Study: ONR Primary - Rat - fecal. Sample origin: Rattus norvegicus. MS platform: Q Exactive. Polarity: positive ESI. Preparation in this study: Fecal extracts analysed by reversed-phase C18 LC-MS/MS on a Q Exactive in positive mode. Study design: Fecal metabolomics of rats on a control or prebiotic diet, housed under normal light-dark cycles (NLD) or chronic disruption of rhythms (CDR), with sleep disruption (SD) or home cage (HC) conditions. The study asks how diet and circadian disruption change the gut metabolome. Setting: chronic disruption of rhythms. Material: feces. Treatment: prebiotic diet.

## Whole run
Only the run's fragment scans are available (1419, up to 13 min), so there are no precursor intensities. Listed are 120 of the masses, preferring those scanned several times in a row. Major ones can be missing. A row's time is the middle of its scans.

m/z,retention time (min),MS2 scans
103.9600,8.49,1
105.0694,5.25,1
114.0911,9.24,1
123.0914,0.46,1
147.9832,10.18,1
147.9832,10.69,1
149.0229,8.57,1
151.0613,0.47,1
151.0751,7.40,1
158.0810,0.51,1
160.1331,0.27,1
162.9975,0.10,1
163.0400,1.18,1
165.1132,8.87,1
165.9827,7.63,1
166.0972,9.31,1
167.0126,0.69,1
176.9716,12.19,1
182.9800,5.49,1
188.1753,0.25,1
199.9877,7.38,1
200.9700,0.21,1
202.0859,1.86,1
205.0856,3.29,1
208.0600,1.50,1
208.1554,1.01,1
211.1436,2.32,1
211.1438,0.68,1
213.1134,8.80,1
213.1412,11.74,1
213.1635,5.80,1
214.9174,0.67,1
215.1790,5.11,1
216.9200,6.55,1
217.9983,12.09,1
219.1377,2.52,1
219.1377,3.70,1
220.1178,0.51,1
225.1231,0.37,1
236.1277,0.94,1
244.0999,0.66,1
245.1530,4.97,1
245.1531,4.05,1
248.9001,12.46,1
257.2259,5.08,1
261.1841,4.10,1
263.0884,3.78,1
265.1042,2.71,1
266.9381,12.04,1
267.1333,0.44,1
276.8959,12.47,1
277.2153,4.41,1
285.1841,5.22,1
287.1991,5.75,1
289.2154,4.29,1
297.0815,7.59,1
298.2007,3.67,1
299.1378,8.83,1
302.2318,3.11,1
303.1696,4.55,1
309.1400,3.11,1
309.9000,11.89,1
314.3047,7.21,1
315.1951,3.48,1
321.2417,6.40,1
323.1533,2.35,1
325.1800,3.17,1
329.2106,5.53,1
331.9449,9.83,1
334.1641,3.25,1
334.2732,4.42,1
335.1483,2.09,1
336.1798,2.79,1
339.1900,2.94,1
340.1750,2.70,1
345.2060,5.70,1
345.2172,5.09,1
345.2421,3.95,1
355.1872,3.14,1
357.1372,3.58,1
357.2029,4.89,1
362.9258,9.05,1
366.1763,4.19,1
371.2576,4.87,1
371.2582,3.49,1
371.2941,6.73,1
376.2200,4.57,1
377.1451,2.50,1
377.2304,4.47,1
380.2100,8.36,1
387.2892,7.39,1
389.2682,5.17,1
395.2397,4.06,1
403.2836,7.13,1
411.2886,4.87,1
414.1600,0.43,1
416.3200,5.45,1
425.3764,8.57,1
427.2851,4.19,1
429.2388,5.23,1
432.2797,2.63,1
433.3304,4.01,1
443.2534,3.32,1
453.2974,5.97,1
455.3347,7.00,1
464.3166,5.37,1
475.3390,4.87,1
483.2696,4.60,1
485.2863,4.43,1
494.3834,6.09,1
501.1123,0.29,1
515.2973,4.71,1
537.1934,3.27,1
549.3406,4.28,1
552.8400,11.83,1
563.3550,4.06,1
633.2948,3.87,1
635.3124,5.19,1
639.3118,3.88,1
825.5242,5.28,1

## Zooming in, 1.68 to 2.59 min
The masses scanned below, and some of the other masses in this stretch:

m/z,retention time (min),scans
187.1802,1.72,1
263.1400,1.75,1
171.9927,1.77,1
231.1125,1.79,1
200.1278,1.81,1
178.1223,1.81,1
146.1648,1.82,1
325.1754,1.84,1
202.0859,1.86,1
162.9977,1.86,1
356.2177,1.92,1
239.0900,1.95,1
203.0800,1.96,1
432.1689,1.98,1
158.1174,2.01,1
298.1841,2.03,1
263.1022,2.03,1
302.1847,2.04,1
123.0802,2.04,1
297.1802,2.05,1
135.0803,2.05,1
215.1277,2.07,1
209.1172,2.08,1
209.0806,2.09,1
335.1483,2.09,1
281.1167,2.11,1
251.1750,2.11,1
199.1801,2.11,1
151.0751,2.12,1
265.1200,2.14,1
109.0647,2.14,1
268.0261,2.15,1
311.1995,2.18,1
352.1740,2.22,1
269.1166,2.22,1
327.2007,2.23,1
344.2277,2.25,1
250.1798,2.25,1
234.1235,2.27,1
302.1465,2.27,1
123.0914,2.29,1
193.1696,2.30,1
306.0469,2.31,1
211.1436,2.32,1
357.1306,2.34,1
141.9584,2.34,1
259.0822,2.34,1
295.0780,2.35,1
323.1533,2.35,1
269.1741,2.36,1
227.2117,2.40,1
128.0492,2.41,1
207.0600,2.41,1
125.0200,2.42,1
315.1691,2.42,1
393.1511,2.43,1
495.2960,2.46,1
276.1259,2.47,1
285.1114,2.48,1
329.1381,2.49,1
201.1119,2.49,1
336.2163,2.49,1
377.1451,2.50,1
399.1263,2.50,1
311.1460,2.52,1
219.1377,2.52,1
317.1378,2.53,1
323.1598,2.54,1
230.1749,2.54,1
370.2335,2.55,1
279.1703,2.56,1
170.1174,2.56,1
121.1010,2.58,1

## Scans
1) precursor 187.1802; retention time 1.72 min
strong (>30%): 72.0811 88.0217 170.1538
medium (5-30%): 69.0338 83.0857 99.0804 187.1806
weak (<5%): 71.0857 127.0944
C10H23N2O+; most likely C10H22N2O as [M+H]+. No structure assigned. Likely class: Carboximidic acids and derivatives.
Structure candidates for C10H22N2O [M+H]+, most likely first: N-(4-aminobutyl)-2,3-dimethylbutanamide, CC(C)C(C)C(=O)NCCCCN: 0.08; N-(4-aminobutyl)-3-methylpentanamide, CCC(C)CC(=O)NCCCCN (in silico): 0.06; putrescine-C6:0, CCCCCC(=O)NCCCCN (in silico): 0.03; not listed: 0.83
Peaks: 69.0338: C4H5O+; 71.0857: C5H11+; 72.0811: C4H10N+; 83.0857: C6H11+; 99.0804: C6H11O+ (C4H12N2 lost); 170.1538: C10H20NO+ (NH3 lost); 187.1806: C10H23N2O+ precursor

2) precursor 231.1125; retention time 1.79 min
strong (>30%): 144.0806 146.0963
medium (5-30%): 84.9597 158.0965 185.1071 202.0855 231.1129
C13H15N2O2+; most likely C13H14N2O2 as [M+H]+. No structure assigned.
Peaks: 144.0806: C10H10N+ (C3H5NO2 lost); 146.0963: C10H12N+ (C3H3NO2 lost); 158.0965: C11H12N+ (C2H3NO2 lost); 185.1071: C12H13N2+ (CH2O2 lost); 202.0855: C12H12NO2+ (CH3N lost); 231.1129: C13H15N2O2+ precursor

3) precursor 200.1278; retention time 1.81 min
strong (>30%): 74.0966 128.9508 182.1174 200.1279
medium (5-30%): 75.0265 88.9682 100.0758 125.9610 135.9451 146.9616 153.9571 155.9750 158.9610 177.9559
Composition C10H18NO3+; not identified further.
Peaks: 74.0966: C4H12N+; 100.0758: C5H10NO+; 182.1174: C10H16NO2+ (H2O lost); 200.1279: C10H18NO3+ precursor

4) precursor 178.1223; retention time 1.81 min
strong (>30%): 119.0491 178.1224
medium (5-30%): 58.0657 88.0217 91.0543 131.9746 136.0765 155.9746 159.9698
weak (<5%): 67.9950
Composition C11H16NO+; not identified further.
Structure candidates for C11H16NO [M]+, most likely first: trimethyl(phenacyl)azanium, C[N+](C)(C)CC(=O)c1ccccc1: 0.23; (3-formylphenyl)methyl-trimethylazanium, C[N+](C)(C)Cc1cccc(C=O)c1: 0.18; (2-formylphenyl)methyl-trimethylazanium, C[N+](C)(C)Cc1ccccc1C=O: 0.17; (4-formylphenyl)methyl-trimethylazanium, C[N+](C)(C)Cc1ccc(C=O)cc1: 0.04; not listed: 0.38
Peaks: 58.0657: C3H8N+; 91.0543: C7H7+ (C4H9NO lost); 119.0491: C8H7O+ (C3H9N lost); 136.0765: C8H10NO+ (C3H6 lost); 178.1224: C11H16NO+ precursor

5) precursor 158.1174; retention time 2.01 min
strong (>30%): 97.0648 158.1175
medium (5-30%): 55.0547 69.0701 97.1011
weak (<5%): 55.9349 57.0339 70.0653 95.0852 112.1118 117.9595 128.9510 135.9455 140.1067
Composition C8H16NO2+; not identified further.
Peaks: 55.0547: C4H7+; 57.0339: C3H5O+; 69.0701: C5H9+ (C3H7NO2 lost); 70.0653: C4H8N+ (C4H8O2 lost); 95.0852: C7H11+ (CH5NO2 lost); 97.0648: C6H9O+ (C2H7NO lost); 97.1011: C7H13+ (CH3NO2 lost); 112.1118: C7H14N+ (CH2O2 lost); 140.1067: C8H14NO+ (H2O lost); 158.1175: C8H16NO2+ precursor

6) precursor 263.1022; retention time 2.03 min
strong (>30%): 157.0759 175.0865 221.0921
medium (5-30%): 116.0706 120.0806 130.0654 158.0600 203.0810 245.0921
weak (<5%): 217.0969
C13H15N2O4+; most likely C13H14N2O4 as [M+H]+. No structure assigned.
Structure candidates for C13H14N2O4 [M+H]+, most likely first: CC(=O)N1C(C(=O)O)CC2(O)c3ccccc3NC12: 0.40; 2-acetamido-3-(2-oxo-1,3-dihydroindol-3-yl)propanoic acid, CC(=O)NC(CC1C(=O)Nc2ccccc21)C(=O)O: 0.16; not listed: 0.44
Peaks: 116.0706: C5H10NO2+; 120.0806: C8H10N+; 130.0654: C9H8N+; 157.0759: C10H9N2+; 158.0600: C10H8NO+; 175.0865: C10H11N2O+ (C3H4O3 lost); 203.0810: C11H11N2O2+ (C2H4O2 lost); 217.0969: C12H13N2O2+ (CH2O2 lost); 221.0921: C11H13N2O3+ (C2H2O lost); 245.0921: C13H13N2O3+ (H2O lost)

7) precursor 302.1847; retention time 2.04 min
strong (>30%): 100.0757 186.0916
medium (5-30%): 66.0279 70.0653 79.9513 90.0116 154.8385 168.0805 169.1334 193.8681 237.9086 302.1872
C17H24N3O2+; most likely C17H23N3O2 as [M+H]+. No structure assigned.
Peaks: 70.0653: C4H8N+; 100.0757: C5H10NO+; 168.0805: C12H10N+; 169.1334: C9H17N2O+; 186.0916: C12H12NO+; 302.1872: C17H24N3O2+ precursor

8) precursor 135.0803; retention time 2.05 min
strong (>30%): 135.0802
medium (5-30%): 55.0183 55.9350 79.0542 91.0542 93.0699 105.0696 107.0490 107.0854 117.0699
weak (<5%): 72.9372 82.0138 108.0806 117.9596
Composition C9H11O+; not identified further.
Peaks: 55.0183: C3H3O+ (C6H8 lost); 79.0542: C6H7+ (C3H4O lost); 91.0542: C7H7+ (C2H4O lost); 93.0699: C7H9+ (C2H2O lost); 105.0696: C8H9+ (CH2O lost); 107.0490: C7H7O+ (C2H4 lost); 107.0854: C8H11+ (CO lost); 117.0699: C9H9+ (H2O lost); 135.0802: C9H11O+ precursor

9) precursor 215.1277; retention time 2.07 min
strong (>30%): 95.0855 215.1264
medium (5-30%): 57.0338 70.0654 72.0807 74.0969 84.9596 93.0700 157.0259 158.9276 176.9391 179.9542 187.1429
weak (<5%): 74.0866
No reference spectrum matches. Tentative formulas, best first: C11H19O4+ 0.13. By mass alone: 95.0855 C7H11+, 93.0700 C7H9+, 74.0969 C4H12N+, 72.0807 C4H10N+, 70.0654 C4H8N+, 57.0338 C3H5O+.

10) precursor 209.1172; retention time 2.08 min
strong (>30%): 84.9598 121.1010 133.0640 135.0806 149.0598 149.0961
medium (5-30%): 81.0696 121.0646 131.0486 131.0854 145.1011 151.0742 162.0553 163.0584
Composition C12H17O3+; not identified further.
Structure candidates for C12H16O3 [M+H]+, most likely first: alpha-Asarone, CC=Cc1cc(OC)c(OC)cc1OC: 0.33; COC12OCC3C(C)C(C1=O)C(C)=CC32: 0.08; COC12OCC3C(C)C(C)(C=CC31)C2=O: 0.08; COC12OCC3(C)CC(C=C(C)C31)C2=O: 0.05; not listed: 0.46
Peaks: 81.0696: C6H9+; 121.0646: C8H9O+ (C4H8O2 lost); 121.1010: C9H13+ (C3H4O3 lost); 131.0486: C9H7O+; 131.0854: C10H11+ (C2H6O3 lost); 133.0640: C9H9O+ (C3H8O2 lost); 135.0806: C9H11O+ (C3H6O2 lost); 145.1011: C11H13+ (CH2O2 + H2O lost); 149.0598: C9H9O2+ (C3H8O lost); 149.0961: C10H13O+ (C2H4O2 lost)

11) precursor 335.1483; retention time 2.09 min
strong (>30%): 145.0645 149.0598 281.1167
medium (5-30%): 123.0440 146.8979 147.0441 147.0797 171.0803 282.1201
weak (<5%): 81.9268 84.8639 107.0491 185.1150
C18H23O6+; most likely C18H22O6 as [M+H]+. No structure assigned.
Peaks: 107.0491: C7H7O+; 123.0440: C7H7O2+; 145.0645: C10H9O+; 147.0441: C9H7O2+; 147.0797: C10H11O+; 149.0598: C9H9O2+; 171.0803: C12H11O+; 281.1167: C18H17O3+ (3 H2O lost)

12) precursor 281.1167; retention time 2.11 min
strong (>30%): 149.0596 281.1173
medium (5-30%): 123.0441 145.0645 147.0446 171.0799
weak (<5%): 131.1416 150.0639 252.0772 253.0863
Composition C18H17O3+; not identified further.
Peaks: 123.0441: C7H7O2+; 145.0645: C10H9O+; 147.0446: C9H7O2+; 149.0596: C9H9O2+; 171.0799: C12H11O+; 253.0863: C16H13O3+ (C2H4 lost); 281.1173: C18H17O3+ precursor

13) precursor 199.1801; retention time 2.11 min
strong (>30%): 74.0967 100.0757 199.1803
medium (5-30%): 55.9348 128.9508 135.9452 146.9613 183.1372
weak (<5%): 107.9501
C11H23N2O+; most likely C11H22N2O as [M+H]+. No structure assigned.
Structure candidates for C11H22N2O [M+H]+, most likely first: 3-cyclohexyl-1,1-diethylurea, CCN(CC)C(=O)NC1CCCCC1: 0.18; not listed: 0.82
Peaks: 74.0967: C4H12N+; 100.0757: C5H10NO+ (C6H13N lost); 199.1803: C11H23N2O+ precursor

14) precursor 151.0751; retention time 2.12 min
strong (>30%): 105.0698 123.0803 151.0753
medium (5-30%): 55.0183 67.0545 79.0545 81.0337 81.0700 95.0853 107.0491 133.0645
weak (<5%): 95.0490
Composition C9H11O2+; not identified further.
Peaks: 55.0183: C3H3O+ (C6H8O lost); 67.0545: C5H7+ (C4H4O2 lost); 79.0545: C6H7+ (C3H4O2 lost); 81.0337: C5H5O+ (C4H6O lost); 81.0700: C6H9+ (C3H2O2 lost); 95.0490: C6H7O+ (C3H4O lost); 95.0853: C7H11+ (C2O2 lost); 105.0698: C8H9+ (CH2O2 lost); 107.0491: C7H7O+ (C2H4O lost); 123.0803: C8H11O+ (CO lost); 133.0645: C9H9O+ (H2O lost); 151.0753: C9H11O2+ precursor

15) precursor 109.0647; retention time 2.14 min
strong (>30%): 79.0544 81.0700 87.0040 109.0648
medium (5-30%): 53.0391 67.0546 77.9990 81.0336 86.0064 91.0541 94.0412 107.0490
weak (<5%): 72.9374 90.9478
Composition C7H9O+; not identified further.
Structure candidates for C7H8O [M+H]+, most likely first: Benzyl alcohol, OCc1ccccc1: 0.07; 2-propenylfuran, CC=Cc1ccco1: 0.04; not listed: 0.89
Peaks: 53.0391: C4H5+ (C3H4O lost); 67.0546: C5H7+ (C2H2O lost); 79.0544: C6H7+ (CH2O lost); 81.0336: C5H5O+ (C2H4 lost); 81.0700: C6H9+ (CO lost); 91.0541: C7H7+ (H2O lost); 109.0648: C7H9O+ precursor

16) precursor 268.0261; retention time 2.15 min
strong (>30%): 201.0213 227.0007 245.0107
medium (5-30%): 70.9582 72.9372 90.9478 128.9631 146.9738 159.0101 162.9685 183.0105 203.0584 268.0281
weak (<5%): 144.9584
Probably not a sample metabolite as such: iron adduct ion, FeC10H14NO4+.

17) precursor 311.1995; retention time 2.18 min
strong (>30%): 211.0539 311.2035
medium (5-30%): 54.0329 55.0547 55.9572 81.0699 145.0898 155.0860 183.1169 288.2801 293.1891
Tentative composition C21H27O2+.

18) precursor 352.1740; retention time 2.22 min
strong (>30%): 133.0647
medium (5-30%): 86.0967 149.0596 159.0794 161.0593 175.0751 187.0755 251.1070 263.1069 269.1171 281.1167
C18H26NO6+; most likely C18H22O6 as [M+NH4]+. No structure assigned.
Peaks: 133.0647: C9H9O+; 149.0596: C9H9O2+; 159.0794: C11H11O+; 161.0593: C10H9O2+; 175.0751: C11H11O2+; 187.0755: C12H11O2+; 251.1070: C17H15O2+; 263.1069: C18H15O2+; 269.1171: C17H17O3+; 281.1167: C18H17O3+

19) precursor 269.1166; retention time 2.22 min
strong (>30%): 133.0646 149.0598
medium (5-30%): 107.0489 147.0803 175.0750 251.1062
Composition C17H17O3+; not identified further.
Peaks: 107.0489: C7H7O+; 133.0646: C9H9O+; 147.0803: C10H11O+; 149.0598: C9H9O2+; 175.0750: C11H11O2+ (C6H6O lost); 251.1062: C17H15O2+ (H2O lost)

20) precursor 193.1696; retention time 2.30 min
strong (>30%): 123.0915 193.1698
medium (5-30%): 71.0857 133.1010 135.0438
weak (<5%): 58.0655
Tentative composition C12H21N2+.
Peaks: 58.0655: C3H8N+; 71.0857: C5H11+; 123.0915: C7H11N2+ (C5H10 lost); 133.1010: C10H13+ (C2H8N2 lost); 193.1698: C12H21N2+ precursor

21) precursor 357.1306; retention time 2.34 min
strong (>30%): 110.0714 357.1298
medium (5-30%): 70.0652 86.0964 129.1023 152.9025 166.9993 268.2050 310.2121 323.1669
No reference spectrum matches. No confident formula. By mass alone: 129.1023 C6H13N2O+, 110.0714 C5H8N3+, 86.0964 C5H12N+, 70.0652 C4H8N+. Often a marker: 110.0714 (histidine immonium), 86.0964 (leucine or isoleucine immonium), 70.0652 (proline immonium); isomers are possible.

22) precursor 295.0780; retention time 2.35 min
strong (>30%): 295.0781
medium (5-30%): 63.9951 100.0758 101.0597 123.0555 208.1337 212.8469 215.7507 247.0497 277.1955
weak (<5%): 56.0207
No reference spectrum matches. No confident formula. By mass alone: 101.0597 C5H9O2+.

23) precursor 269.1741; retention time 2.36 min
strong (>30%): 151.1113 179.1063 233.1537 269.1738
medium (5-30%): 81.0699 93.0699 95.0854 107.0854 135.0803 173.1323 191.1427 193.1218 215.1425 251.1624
C15H25O4+; most likely C15H24O4 as [M+H]+. No structure assigned.
Structure candidates for C15H24O4 [M+H]+, most likely first: Deoxydihydro-artemisinin, CC1CCC2C(C)C(O)OC3OC4(C)CCC1C32O4: 0.10; CC1CCC2C(C)COC3OC4(C)CCC1C32OO4: 0.03; not listed: 0.87
Peaks: 81.0699: C6H9+; 93.0699: C7H9+; 95.0854: C7H11+; 107.0854: C8H11+; 135.0803: C9H11O+; 151.1113: C10H15O+; 173.1323: C13H17+; 179.1063: C11H15O2+ (C4H10O2 lost); 191.1427: C13H19O+ (C2H6O3 lost); 193.1218: C12H17O2+ (C3H8O2 lost); 215.1425: C15H19O+ (3 H2O lost); 233.1537: C15H21O2+ (2 H2O lost); 269.1738: C15H25O4+ precursor

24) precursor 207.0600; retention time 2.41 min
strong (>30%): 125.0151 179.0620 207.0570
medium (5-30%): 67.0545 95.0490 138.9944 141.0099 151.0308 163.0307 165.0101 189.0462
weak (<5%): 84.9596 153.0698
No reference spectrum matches. No confident formula. By mass alone: 95.0490 C6H7O+, 67.0545 C5H7+.

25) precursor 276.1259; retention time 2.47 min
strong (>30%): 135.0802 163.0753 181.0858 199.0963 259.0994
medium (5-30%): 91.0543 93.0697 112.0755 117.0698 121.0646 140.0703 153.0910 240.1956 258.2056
Composition C12H22NO4S+; not identified further.
Peaks: 91.0543: C7H7+; 93.0697: C7H9+; 117.0698: C9H9+; 121.0646: C8H9O+; 135.0802: C9H11O+; 153.0910: C9H13O2+; 163.0753: C10H11O2+; 181.0858: C10H13O3+; 199.0963: C10H15O4+ (C2H7NS lost); 259.0994: C12H19O4S+ (NH3 lost)

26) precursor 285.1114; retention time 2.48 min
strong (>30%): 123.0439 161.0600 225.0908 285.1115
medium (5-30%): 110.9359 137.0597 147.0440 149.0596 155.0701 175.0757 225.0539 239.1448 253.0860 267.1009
Composition C17H17O4+; not identified further.
Peaks: 123.0439: C7H7O2+; 137.0597: C8H9O2+; 147.0440: C9H7O2+; 149.0596: C9H9O2+; 155.0701: C8H11O3+; 161.0600: C10H9O2+; 175.0757: C11H11O2+; 225.0539: C14H9O3+ (C3H8O lost); 225.0908: C15H13O2+ (C2H4O2 lost); 253.0860: C16H13O3+ (CH4O lost); 267.1009: C17H15O3+ (H2O lost); 285.1115: C17H17O4+ precursor

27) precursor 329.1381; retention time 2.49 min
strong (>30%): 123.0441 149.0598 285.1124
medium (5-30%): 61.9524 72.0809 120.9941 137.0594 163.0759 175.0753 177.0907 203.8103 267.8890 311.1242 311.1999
Composition C19H21O5+; not identified further.
Peaks: 123.0441: C7H7O2+; 137.0594: C8H9O2+; 149.0598: C9H9O2+; 163.0759: C10H11O2+; 175.0753: C11H11O2+; 177.0907: C11H13O2+; 285.1124: C17H17O4+ (C2H4O lost)

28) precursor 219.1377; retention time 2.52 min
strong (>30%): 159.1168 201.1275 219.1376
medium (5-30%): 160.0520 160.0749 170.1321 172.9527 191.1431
Composition C14H19O2+; not identified further.
Peaks: 159.1168: C12H15+ (C2H4O2 lost); 191.1431: C13H19O+ (CO lost); 201.1275: C14H17O+ (H2O lost); 219.1376: C14H19O2+ precursor

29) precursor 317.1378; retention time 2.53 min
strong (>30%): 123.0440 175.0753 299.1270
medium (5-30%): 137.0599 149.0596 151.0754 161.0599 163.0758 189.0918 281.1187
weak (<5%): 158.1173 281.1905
Composition C18H21O5+; not identified further.
Peaks: 123.0440: C7H7O2+; 137.0599: C8H9O2+; 149.0596: C9H9O2+; 151.0754: C9H11O2+; 161.0599: C10H9O2+; 163.0758: C10H11O2+; 175.0753: C11H11O2+; 189.0918: C12H13O2+; 299.1270: C18H19O4+ (H2O lost)

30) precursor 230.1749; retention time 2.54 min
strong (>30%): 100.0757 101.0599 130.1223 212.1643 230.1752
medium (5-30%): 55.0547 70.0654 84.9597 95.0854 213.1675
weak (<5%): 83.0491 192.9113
Composition C12H24NO3+; not identified further.
Peaks: 55.0547: C4H7+; 70.0654: C4H8N+; 83.0491: C5H7O+; 95.0854: C7H11+; 100.0757: C5H10NO+; 101.0599: C5H9O2+; 130.1223: C7H16NO+; 212.1643: C12H22NO2+ (H2O lost); 230.1752: C12H24NO3+ precursor

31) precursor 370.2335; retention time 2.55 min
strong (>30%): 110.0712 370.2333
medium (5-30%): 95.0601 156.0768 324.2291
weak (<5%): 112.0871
Tentative composition C18H32N3O5+.
Peaks: 95.0601: C5H7N2+; 110.0712: C5H8N3+; 112.0871: C5H10N3+; 156.0768: C6H10N3O2+; 324.2291: C17H30N3O3+ (CH2O2 lost); 370.2333: C18H32N3O5+ precursor

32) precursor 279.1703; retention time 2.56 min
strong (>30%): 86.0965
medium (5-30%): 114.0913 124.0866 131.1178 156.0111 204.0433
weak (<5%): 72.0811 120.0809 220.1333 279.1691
C15H23N2O3+; most likely C15H22N2O3 as [M+H]+. No structure assigned.
Structure candidates for C15H22N2O3 [M+H]+, most likely first: H-Ile-Phe, CCC(C)C(N)C(=O)NC(Cc1ccccc1)C(=O)O: 0.16; H-Leu-Phe-OH, CC(C)CC(N)C(=O)NC(Cc1ccccc1)C(=O)O: 0.12; not listed: 0.72
Peaks: 72.0811: C4H10N+; 86.0965: C5H12N+; 114.0913: C6H12NO+; 120.0809: C8H10N+; 131.1178: C6H15N2O+; 220.1333: C13H18NO2+ (C2H5NO lost); 279.1691: C15H23N2O3+ precursor

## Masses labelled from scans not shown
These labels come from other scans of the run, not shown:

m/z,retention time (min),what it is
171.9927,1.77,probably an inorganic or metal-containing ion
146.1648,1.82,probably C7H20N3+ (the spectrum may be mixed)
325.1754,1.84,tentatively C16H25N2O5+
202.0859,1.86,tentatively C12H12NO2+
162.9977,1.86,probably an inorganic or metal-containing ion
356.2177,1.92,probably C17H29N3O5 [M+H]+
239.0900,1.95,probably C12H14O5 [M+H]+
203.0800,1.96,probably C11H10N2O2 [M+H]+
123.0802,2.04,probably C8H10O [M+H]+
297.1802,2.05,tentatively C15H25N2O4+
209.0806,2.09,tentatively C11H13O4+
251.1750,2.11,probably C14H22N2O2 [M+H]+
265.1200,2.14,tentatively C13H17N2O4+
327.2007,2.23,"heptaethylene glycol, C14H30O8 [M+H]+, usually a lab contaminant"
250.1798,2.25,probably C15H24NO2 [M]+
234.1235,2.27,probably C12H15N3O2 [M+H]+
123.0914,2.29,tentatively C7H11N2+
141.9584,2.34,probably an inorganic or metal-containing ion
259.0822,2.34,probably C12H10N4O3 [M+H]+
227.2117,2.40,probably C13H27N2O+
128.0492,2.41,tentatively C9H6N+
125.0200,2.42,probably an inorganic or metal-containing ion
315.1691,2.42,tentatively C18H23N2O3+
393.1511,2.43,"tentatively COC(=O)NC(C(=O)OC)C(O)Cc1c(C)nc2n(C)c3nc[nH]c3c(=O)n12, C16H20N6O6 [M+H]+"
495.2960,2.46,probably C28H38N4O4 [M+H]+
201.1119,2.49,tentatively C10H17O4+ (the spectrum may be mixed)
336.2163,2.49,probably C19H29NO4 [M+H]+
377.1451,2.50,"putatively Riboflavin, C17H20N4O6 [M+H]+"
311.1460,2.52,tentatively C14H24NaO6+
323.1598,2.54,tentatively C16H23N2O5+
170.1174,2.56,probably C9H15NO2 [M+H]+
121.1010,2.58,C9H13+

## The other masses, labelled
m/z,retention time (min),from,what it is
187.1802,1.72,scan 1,probably C10H22N2O [M+H]+
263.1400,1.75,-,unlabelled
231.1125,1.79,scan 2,probably C13H14N2O2 [M+H]+
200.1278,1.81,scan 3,C10H18NO3+
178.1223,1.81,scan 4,C11H16NO+
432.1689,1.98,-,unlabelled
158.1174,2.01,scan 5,C8H16NO2+
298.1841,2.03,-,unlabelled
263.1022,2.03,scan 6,probably C13H14N2O4 [M+H]+
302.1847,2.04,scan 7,probably C17H23N3O2 [M+H]+
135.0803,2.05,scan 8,C9H11O+
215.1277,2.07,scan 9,unlabelled
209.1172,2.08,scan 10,C12H17O3+
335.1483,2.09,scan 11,probably C18H22O6 [M+H]+
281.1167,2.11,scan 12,C18H17O3+
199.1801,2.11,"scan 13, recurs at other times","probably C11H22N2O [M+H]+ (perhaps background, or a peak's tail)"
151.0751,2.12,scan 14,C9H11O2+
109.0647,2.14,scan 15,C7H9O+
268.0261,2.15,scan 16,probably an iron adduct ion
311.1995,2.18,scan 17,tentatively C21H27O2+
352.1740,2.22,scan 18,probably C18H22O6 [M+NH4]+
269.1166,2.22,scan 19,C17H17O3+
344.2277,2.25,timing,"probably [M+NH4]+ of the molecule that gives 327.2007 (heptaethylene glycol), usually a lab contaminant"
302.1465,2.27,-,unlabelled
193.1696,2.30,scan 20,tentatively C12H21N2+
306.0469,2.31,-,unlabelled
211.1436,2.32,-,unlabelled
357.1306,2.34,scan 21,unlabelled
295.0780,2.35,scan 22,unlabelled
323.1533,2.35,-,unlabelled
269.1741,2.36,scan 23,probably C15H24O4 [M+H]+
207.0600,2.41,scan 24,unlabelled
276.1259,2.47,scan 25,C12H22NO4S+
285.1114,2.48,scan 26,C17H17O4+
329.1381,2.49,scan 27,C19H21O5+
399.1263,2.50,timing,probably [M+Na]+ of the molecule that gives 377.1451 (putatively Riboflavin)
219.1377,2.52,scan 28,C14H19O2+
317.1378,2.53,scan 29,C18H21O5+
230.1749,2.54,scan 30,C12H24NO3+
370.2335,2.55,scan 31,tentatively C18H32N3O5+
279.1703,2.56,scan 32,probably C15H22N2O3 [M+H]+

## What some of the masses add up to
- At 2.23 min, 2 masses probably come from one molecule, heptaethylene glycol (C14H30O8), usually a lab contaminant: 327.2007 [M+H]+ and 344.2277 [M+NH4]+.
- At 2.50 min, 2 masses probably come from one molecule, putatively Riboflavin (C17H20N4O6): 377.1451 [M+H]+ and 399.1263 [M+Na]+.